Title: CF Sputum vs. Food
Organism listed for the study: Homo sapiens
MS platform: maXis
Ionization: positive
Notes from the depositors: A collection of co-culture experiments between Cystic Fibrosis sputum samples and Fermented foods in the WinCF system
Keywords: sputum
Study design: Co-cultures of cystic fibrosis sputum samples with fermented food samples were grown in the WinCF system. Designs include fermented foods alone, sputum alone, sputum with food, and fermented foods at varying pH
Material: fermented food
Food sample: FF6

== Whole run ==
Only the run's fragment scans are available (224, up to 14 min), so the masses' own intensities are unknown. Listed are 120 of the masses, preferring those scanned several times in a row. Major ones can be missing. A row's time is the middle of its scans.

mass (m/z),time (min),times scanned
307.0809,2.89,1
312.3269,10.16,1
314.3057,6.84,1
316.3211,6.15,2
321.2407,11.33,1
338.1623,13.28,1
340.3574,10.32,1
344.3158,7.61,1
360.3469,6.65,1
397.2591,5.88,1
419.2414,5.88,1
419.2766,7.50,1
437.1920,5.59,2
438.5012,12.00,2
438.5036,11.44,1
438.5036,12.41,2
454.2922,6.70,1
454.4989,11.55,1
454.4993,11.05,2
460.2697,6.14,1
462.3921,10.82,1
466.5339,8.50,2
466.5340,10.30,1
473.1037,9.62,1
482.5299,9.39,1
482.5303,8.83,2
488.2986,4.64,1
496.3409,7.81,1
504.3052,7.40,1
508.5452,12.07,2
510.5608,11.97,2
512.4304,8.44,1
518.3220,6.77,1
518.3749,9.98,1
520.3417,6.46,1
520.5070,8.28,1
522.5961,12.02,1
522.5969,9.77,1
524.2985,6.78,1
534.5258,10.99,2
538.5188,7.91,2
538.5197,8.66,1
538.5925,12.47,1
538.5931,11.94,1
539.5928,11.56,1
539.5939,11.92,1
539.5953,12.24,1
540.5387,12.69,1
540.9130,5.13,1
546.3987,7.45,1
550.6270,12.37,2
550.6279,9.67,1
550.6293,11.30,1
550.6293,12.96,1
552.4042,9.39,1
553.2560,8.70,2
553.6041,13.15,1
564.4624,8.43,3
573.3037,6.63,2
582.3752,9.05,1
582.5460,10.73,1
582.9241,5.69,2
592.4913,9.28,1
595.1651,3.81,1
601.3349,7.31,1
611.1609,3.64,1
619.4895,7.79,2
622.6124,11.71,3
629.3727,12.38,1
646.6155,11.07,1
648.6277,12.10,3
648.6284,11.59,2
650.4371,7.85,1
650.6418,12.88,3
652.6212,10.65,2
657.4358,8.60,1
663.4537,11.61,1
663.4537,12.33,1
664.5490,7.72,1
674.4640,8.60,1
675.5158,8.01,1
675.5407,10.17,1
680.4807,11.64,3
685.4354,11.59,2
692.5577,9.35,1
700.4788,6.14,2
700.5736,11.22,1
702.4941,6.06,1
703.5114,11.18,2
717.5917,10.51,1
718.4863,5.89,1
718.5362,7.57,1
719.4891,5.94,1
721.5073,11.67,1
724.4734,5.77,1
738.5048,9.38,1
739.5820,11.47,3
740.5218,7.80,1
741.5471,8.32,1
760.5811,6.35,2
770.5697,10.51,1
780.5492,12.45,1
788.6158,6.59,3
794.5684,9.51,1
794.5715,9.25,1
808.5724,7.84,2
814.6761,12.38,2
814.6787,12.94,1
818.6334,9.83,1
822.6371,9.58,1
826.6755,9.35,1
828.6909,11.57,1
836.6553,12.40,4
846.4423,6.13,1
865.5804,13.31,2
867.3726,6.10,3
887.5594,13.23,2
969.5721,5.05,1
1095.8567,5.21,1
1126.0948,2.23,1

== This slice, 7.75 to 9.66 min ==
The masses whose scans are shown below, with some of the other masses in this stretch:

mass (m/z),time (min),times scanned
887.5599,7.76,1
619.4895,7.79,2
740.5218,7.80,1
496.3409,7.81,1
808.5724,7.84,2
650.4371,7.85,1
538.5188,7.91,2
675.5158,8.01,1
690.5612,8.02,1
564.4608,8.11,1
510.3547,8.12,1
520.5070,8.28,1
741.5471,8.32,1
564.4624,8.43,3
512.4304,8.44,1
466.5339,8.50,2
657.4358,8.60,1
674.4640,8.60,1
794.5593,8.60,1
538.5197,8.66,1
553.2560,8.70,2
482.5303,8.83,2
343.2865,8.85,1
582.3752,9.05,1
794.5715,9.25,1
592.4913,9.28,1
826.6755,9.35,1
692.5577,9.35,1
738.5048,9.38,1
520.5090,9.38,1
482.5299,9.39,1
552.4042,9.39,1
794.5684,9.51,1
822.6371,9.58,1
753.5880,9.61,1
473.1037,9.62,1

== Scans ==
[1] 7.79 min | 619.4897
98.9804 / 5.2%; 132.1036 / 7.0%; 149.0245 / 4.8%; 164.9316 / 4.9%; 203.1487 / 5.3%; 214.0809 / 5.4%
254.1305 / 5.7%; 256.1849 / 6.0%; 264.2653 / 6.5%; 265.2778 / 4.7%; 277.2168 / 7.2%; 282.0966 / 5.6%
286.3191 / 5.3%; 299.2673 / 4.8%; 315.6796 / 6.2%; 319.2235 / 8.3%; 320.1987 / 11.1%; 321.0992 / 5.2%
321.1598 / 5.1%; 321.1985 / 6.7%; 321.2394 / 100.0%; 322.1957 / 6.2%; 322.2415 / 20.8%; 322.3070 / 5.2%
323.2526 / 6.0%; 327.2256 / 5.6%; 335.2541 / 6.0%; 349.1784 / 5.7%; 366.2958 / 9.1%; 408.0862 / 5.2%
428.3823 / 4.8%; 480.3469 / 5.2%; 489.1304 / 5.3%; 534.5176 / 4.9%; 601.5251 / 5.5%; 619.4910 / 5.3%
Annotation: Tentative composition C36H68NaO6+. A better scan would help confirm this.
Assigned peaks: 619.4910 C36H68NaO6+ (precursor) | 321.2394 C18H34NaO3+ | 319.2235 C18H32NaO3+ | 277.2168 C18H29O2+ | 149.0245 C8H5O3+

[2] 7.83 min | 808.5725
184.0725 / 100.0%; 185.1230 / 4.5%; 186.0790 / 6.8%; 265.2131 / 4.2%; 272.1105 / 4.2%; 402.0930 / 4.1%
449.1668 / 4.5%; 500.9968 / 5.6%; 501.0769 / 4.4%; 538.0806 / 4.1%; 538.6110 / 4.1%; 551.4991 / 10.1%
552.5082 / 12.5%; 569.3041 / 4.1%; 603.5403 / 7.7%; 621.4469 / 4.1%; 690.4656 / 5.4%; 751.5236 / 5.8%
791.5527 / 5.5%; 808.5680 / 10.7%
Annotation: Tentative composition C42H83NO11P+. Class: Glycerophospholipids. A better scan would help confirm this.

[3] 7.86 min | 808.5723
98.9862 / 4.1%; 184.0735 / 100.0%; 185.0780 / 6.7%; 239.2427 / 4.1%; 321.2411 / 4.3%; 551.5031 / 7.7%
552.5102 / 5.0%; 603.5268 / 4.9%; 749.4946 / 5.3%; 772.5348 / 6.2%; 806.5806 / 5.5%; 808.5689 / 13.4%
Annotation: Tentative composition C42H83NO11P+. Class: Glycerophospholipids.
Assigned peaks: 808.5689 C42H83NO11P+ (precursor) | 749.4946 C39H74O11P+ loss of C3H9N | 551.5031 C35H67O4+
Candidates, with the chance of each: CCCCCCCCCCCCCCCC(=O)OCC(COP(=O)([O-])OCC[N+](C)(C)C)OC(=O)CCCCCCCC1OOC(CCCCCCCC)O1 as [M+H]+: 44% | CCCCCCCCCCCCCCCC(=O)OCC(COP(=O)(O)OCC[N+](C)(C)C)OC(=O)CCCCCCCC1OOOC1CCCCCCCC as [M]+: 3% | other: 53%

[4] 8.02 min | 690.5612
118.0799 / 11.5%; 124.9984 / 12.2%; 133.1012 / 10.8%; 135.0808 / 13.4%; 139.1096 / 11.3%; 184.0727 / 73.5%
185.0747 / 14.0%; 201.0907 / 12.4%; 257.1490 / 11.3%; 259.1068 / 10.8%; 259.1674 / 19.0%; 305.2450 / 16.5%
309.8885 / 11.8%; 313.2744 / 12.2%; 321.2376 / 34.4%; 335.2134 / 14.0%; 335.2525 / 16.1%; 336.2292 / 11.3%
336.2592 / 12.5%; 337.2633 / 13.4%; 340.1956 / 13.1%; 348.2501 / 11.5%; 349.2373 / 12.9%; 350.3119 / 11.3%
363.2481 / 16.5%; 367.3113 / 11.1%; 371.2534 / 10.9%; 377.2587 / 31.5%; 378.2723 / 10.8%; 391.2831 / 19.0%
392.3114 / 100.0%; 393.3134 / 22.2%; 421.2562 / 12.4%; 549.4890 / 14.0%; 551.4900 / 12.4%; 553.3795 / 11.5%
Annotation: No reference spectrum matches. No confident formula. Fragments with one fitting formula: 135.0808 C9H11O+, 133.1012 C10H13+.

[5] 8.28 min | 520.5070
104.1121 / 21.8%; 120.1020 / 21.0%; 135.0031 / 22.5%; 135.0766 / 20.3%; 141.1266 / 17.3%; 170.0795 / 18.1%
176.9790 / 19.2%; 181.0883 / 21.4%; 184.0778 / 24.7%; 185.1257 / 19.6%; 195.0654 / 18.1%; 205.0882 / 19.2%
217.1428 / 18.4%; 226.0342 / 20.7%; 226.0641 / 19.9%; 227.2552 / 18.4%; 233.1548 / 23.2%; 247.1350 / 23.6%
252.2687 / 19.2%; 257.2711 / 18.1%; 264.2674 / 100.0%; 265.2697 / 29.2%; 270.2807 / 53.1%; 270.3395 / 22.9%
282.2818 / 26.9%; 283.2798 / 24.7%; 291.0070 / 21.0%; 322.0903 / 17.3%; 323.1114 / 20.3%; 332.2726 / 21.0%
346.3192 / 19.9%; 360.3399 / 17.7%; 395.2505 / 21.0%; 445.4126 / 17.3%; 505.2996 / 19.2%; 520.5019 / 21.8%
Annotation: Fragments are those of a ceramide. Mass fits Cer 18:1;O2/16:0, C34H67NO3, as [M+H-H2O]+. Double-bond positions are not determined.
Assigned peaks: 360.3399 C25H44O+• | 270.2807 C17H36NO+ | 252.2687 C17H34N+ | 120.1020 C5H14NO2+

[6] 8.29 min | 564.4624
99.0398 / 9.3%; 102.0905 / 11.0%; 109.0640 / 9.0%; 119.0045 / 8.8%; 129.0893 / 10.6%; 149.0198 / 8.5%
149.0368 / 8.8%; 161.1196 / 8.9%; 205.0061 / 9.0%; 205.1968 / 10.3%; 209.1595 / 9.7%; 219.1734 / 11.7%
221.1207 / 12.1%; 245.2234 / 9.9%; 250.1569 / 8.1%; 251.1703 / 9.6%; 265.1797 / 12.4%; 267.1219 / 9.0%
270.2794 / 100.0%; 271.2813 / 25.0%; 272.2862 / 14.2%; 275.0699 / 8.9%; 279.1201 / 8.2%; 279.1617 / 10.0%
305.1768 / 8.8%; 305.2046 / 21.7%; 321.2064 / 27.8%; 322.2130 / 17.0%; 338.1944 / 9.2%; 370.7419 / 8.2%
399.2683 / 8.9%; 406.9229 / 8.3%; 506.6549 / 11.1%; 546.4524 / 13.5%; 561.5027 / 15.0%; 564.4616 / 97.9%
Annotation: Tentative composition C34H62NO5+.
Assigned peaks: 564.4616 C34H62NO5+ (precursor) | 546.4524 C34H60NO4+ loss of H2O | 322.2130 C19H30O4+• | 321.2064 C19H29O4+ | 270.2794 C17H36NO+ | 267.1219 C14H19O5+ | 265.1797 C16H25O3+ | 221.1207 C16H15N+• | 102.0905 C5H12NO+

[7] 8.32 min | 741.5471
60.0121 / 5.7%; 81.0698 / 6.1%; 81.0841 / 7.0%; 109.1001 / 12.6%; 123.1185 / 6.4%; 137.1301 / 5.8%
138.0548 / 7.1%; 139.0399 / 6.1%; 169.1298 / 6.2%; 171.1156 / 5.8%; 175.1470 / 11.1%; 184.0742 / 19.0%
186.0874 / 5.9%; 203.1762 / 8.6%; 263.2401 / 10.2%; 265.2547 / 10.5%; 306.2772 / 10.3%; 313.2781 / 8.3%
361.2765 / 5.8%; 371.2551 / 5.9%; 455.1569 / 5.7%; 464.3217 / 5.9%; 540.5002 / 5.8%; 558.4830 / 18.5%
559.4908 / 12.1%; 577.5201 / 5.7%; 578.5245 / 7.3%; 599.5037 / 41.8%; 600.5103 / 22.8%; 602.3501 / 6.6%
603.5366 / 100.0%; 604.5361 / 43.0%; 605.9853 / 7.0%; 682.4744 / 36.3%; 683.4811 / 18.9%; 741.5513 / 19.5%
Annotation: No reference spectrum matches. No confident formula. Mass differences fit C3H9N to 682.4744. Fragments with one fitting formula: 139.0399 C7H7O3+, 81.0698 C6H9+.

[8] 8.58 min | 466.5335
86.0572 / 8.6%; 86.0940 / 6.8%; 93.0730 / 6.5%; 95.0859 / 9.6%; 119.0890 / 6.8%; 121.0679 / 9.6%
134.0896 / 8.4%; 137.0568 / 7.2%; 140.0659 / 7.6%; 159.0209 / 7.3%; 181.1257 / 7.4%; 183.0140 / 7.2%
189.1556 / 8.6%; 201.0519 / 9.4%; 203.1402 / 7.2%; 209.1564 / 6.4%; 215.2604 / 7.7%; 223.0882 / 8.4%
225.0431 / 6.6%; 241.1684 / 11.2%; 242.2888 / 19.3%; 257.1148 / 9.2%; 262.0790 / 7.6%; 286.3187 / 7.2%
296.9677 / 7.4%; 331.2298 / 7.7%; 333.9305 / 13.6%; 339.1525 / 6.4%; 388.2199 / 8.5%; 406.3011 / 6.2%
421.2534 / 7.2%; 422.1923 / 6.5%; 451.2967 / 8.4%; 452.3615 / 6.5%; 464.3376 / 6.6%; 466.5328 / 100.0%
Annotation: Tentative composition C32H68N+. A better scan would help confirm this.

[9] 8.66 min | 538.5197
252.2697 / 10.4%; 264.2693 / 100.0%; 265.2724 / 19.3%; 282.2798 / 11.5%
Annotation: [M+H]+ of Cer 18:1;O2/16:0, C34H67NO3 (rule-based lipid annotation). Double-bond positions are not determined.
Assigned peaks: 282.2798 C18H36NO+ | 264.2693 C18H34N+ | 252.2697 C17H34N+

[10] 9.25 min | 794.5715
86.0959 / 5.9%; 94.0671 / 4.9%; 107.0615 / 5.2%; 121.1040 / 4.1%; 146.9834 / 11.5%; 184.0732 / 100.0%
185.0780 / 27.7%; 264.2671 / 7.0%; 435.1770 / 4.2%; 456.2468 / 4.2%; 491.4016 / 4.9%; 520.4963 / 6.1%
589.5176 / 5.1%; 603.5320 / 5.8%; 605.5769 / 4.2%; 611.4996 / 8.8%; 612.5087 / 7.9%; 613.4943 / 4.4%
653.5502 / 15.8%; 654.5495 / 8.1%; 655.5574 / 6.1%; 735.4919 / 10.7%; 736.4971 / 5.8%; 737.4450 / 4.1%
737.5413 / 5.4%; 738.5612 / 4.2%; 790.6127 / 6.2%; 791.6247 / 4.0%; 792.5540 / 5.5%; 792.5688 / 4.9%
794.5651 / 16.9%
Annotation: Tentative composition C45H81NO8P+.
Assigned peaks: 794.5651 C45H81NO8P+ (precursor) | 654.5495 C42H72NO4+ | 613.4943 C36H70O5P+ | 611.4996 C33H72O7P+ | 589.5176 C38H69O4+ | 86.0959 C5H12N+

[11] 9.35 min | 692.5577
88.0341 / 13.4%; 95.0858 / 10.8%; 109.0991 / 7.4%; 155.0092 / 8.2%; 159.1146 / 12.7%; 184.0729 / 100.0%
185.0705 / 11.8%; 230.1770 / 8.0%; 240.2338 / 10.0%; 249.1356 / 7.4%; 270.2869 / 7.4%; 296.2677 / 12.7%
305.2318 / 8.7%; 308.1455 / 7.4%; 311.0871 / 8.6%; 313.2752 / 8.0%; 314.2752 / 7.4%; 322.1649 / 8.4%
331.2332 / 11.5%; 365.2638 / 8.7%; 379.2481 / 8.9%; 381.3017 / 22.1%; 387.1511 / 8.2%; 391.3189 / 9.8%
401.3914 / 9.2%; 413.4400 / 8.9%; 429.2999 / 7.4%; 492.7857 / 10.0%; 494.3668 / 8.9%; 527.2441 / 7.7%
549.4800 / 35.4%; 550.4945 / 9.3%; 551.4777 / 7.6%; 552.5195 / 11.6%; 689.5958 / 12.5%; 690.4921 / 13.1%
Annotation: Lipid: PC O-30:0 (C38H78NO7P, [M+H]+). Sum composition; the individual chains are not resolved.
Assigned peaks: 550.4945 C31H69NO4P+ | 429.2999 C20H46O7P+ | 313.2752 C19H37O3+ | 240.2338 C15H30NO+ | 95.0858 C7H11+

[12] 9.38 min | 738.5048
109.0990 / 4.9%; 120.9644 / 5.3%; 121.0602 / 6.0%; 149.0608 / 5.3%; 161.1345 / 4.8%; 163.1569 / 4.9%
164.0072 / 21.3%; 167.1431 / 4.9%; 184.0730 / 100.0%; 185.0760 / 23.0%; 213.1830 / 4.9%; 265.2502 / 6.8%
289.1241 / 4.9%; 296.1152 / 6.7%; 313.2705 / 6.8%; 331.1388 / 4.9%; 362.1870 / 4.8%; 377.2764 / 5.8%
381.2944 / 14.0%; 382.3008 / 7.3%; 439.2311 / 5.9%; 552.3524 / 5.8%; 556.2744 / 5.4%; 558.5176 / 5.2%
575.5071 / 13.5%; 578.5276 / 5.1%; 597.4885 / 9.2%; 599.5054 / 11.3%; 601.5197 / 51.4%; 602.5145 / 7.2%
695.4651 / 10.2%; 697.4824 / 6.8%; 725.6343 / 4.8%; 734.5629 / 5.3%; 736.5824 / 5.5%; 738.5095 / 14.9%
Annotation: Tentative composition C41H73NO8P+.
Assigned peaks: 738.5095 C41H73NO8P+ (precursor) | 697.4824 C39H70O8P+ loss of C2H3N | 695.4651 C39H68O8P+ loss of C2H5N | 602.5145 C38H68NO4+ | 601.5197 C39H69O4+ | 599.5054 C39H67O4+ | 597.4885 C39H65O4+ | 362.1870 C20H29NO3P+ | 289.1241 C20H17O2+ | 167.1431 C11H19O+ | 149.0608 C9H9O2+

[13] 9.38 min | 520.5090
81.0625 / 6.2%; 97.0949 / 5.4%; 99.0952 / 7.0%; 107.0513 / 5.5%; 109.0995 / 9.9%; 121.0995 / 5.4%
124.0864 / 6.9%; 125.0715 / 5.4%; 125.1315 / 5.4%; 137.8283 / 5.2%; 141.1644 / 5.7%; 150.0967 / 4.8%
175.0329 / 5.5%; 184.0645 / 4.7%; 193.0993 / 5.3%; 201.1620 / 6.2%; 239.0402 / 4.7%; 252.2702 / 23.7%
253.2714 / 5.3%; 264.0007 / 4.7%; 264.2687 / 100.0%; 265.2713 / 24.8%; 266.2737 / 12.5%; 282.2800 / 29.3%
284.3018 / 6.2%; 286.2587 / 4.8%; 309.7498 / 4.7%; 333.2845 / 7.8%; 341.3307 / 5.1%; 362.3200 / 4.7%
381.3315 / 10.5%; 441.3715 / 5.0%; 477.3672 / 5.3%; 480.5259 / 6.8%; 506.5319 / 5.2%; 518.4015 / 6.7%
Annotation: Level 3: Cer 18:1;O2/16:0 | C34H67NO3 | [M+H-H2O]+. Double-bond positions are not determined.
Assigned peaks: 282.2800 C18H36NO+ | 264.2687 C18H34N+ | 252.2702 C17H34N+ | 141.1644 C10H21+

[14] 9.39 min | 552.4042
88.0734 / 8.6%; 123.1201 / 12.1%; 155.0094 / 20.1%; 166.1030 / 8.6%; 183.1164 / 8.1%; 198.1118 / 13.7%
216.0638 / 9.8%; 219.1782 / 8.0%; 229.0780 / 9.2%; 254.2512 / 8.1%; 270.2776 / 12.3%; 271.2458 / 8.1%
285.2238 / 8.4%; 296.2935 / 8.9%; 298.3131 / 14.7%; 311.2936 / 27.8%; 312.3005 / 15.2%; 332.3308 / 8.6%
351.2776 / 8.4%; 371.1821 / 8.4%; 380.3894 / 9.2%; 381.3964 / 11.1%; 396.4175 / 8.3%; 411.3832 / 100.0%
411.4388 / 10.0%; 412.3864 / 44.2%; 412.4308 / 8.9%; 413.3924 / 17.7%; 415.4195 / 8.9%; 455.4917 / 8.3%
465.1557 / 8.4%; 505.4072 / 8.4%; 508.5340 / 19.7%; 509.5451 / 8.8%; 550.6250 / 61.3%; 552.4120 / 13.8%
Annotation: Lipid: LPE 23:0 (C28H58NO7P, [M+H]+). Branching and the place of the chain on the backbone are not determined.
Assigned peaks: 411.3832 C26H51O3+ | 380.3894 C25H50NO+ | 311.2936 C20H39O2+ | 216.0638 C5H15NO6P+ | 198.1118 C10H16NO3+ | 183.1164 C14H15+

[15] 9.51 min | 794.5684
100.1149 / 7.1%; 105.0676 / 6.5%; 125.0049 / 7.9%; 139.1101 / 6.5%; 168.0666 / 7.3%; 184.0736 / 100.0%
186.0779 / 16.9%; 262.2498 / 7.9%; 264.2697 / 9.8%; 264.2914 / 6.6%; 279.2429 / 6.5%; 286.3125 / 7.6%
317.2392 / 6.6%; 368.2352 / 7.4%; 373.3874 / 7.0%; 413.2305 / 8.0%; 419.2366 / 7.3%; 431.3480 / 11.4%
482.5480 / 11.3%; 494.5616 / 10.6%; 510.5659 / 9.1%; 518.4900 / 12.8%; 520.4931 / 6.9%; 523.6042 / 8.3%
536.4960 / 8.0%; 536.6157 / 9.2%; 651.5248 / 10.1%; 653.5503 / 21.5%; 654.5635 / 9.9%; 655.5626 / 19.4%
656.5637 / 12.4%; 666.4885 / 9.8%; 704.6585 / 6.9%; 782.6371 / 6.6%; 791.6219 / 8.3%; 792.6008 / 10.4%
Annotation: Tentative composition C45H81NO8P+.
Assigned peaks: 666.4885 C38H69NO6P+ | 656.5637 C42H74NO4+ | 653.5503 C43H73O4+ | 413.2305 C18H38O8P+ | 368.2352 C20H35NO3P+ | 264.2697 C18H34N+ | 168.0666 C8H10NO3+

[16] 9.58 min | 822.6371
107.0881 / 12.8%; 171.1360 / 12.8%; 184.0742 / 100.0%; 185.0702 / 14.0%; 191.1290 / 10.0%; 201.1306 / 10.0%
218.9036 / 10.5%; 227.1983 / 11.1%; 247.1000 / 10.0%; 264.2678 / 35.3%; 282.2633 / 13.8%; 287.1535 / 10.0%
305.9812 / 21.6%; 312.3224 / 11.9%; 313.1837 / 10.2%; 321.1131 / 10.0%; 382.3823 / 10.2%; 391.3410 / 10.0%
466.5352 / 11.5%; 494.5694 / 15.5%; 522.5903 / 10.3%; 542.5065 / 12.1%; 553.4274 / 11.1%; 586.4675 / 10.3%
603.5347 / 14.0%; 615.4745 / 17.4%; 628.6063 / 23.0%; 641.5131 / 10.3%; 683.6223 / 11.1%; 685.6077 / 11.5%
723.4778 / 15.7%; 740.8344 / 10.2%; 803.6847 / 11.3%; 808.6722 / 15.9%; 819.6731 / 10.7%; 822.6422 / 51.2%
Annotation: [M+H]+ of PC O-40:5, C48H88NO7P (rule-based lipid annotation).
Assigned peaks: 822.6422 C48H89NO7P+ (precursor) | 628.6063 C42H78NO2+ | 615.4745 C35H68O6P+ | 603.5347 C39H71O4+ | 553.4274 C32H60NO4P+• | 466.5352 C32H68N+ | 313.1837 C23H23N+• | 264.2678 C18H34N+ | 191.1290 C9H19O4+

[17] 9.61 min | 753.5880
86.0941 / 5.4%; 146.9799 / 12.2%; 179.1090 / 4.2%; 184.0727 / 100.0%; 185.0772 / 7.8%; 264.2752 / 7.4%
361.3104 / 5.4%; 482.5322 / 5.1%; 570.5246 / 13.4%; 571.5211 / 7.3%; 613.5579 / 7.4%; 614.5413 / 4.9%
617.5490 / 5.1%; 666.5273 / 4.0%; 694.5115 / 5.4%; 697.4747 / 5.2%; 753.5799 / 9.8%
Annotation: Tentative composition C41H83N2NaO6P+.
Assigned peaks: 482.5322 C32H68NO+ | 361.3104 C24H41O2+

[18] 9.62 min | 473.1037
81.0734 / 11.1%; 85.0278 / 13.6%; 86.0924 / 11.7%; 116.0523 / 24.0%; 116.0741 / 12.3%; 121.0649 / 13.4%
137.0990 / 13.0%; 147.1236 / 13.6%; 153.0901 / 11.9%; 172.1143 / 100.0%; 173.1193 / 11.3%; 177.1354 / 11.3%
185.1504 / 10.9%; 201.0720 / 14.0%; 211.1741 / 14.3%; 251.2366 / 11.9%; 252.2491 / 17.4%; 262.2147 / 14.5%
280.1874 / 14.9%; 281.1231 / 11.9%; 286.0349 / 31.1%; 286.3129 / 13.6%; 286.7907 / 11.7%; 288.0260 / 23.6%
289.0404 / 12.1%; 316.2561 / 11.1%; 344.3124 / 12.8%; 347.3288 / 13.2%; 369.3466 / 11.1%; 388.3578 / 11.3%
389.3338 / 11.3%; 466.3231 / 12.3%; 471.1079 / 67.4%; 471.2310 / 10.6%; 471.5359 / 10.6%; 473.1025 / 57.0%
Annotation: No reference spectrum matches. No confident formula. Fragments with one fitting formula: 147.1236 C5H15N4O+, 121.0649 C8H9O+, 85.0278 C4H5O2+.

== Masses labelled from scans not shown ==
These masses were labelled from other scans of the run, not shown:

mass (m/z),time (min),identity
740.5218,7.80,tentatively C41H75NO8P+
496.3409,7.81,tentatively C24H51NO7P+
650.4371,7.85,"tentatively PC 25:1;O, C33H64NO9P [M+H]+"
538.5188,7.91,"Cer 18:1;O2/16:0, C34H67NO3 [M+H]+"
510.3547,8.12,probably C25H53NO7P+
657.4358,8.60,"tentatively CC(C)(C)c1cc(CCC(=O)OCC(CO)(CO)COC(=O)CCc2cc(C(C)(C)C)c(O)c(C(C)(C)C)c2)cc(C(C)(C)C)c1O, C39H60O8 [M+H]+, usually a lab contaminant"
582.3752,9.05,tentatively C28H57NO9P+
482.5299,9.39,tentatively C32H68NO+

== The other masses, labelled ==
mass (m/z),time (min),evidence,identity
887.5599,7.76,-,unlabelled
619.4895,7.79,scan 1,tentatively C36H68NaO6+
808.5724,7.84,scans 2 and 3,tentatively C42H83NO11P+
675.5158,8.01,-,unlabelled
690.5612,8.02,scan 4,unlabelled
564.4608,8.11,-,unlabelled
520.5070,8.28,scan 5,"Cer 18:1;O2/16:0, C34H67NO3 [M+H-H2O]+"
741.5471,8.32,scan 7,unlabelled
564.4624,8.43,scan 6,tentatively C34H62NO5+
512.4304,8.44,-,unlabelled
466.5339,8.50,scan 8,tentatively C32H68N+
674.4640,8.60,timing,"probably [M+NH4]+ of the molecule that gives 657.4358 (C39H60O8), usually a lab contaminant"
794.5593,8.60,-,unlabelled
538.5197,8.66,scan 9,"Cer 18:1;O2/16:0, C34H67NO3 [M+H]+"
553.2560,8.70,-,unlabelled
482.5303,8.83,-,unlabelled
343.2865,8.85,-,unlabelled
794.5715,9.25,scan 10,tentatively C45H81NO8P+
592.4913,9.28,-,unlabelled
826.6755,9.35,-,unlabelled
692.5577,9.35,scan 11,"PC O-30:0, C38H78NO7P [M+H]+"
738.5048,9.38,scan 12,tentatively C41H73NO8P+
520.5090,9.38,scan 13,"Cer 18:1;O2/16:0, C34H67NO3 [M+H-H2O]+"
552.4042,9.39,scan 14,"LPE 23:0, C28H58NO7P [M+H]+"
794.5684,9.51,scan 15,tentatively C45H81NO8P+
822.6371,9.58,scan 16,"PC O-40:5, C48H88NO7P [M+H]+"
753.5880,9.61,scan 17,tentatively C41H83N2NaO6P+
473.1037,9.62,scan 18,unlabelled

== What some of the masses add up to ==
- At 8.60 min, 2 masses probably come from one molecule, tentatively CC(C)(C)c1cc(CCC(=O)OCC(CO)(CO)COC(=O)CCc2cc(C(C)(C)C)c(O)c(C(C)(C)C)c2)cc(C(C)(C)C)c1O (C39H60O8), usually a lab contaminant: 657.4358 [M+H]+ and 674.4640 [M+NH4]+.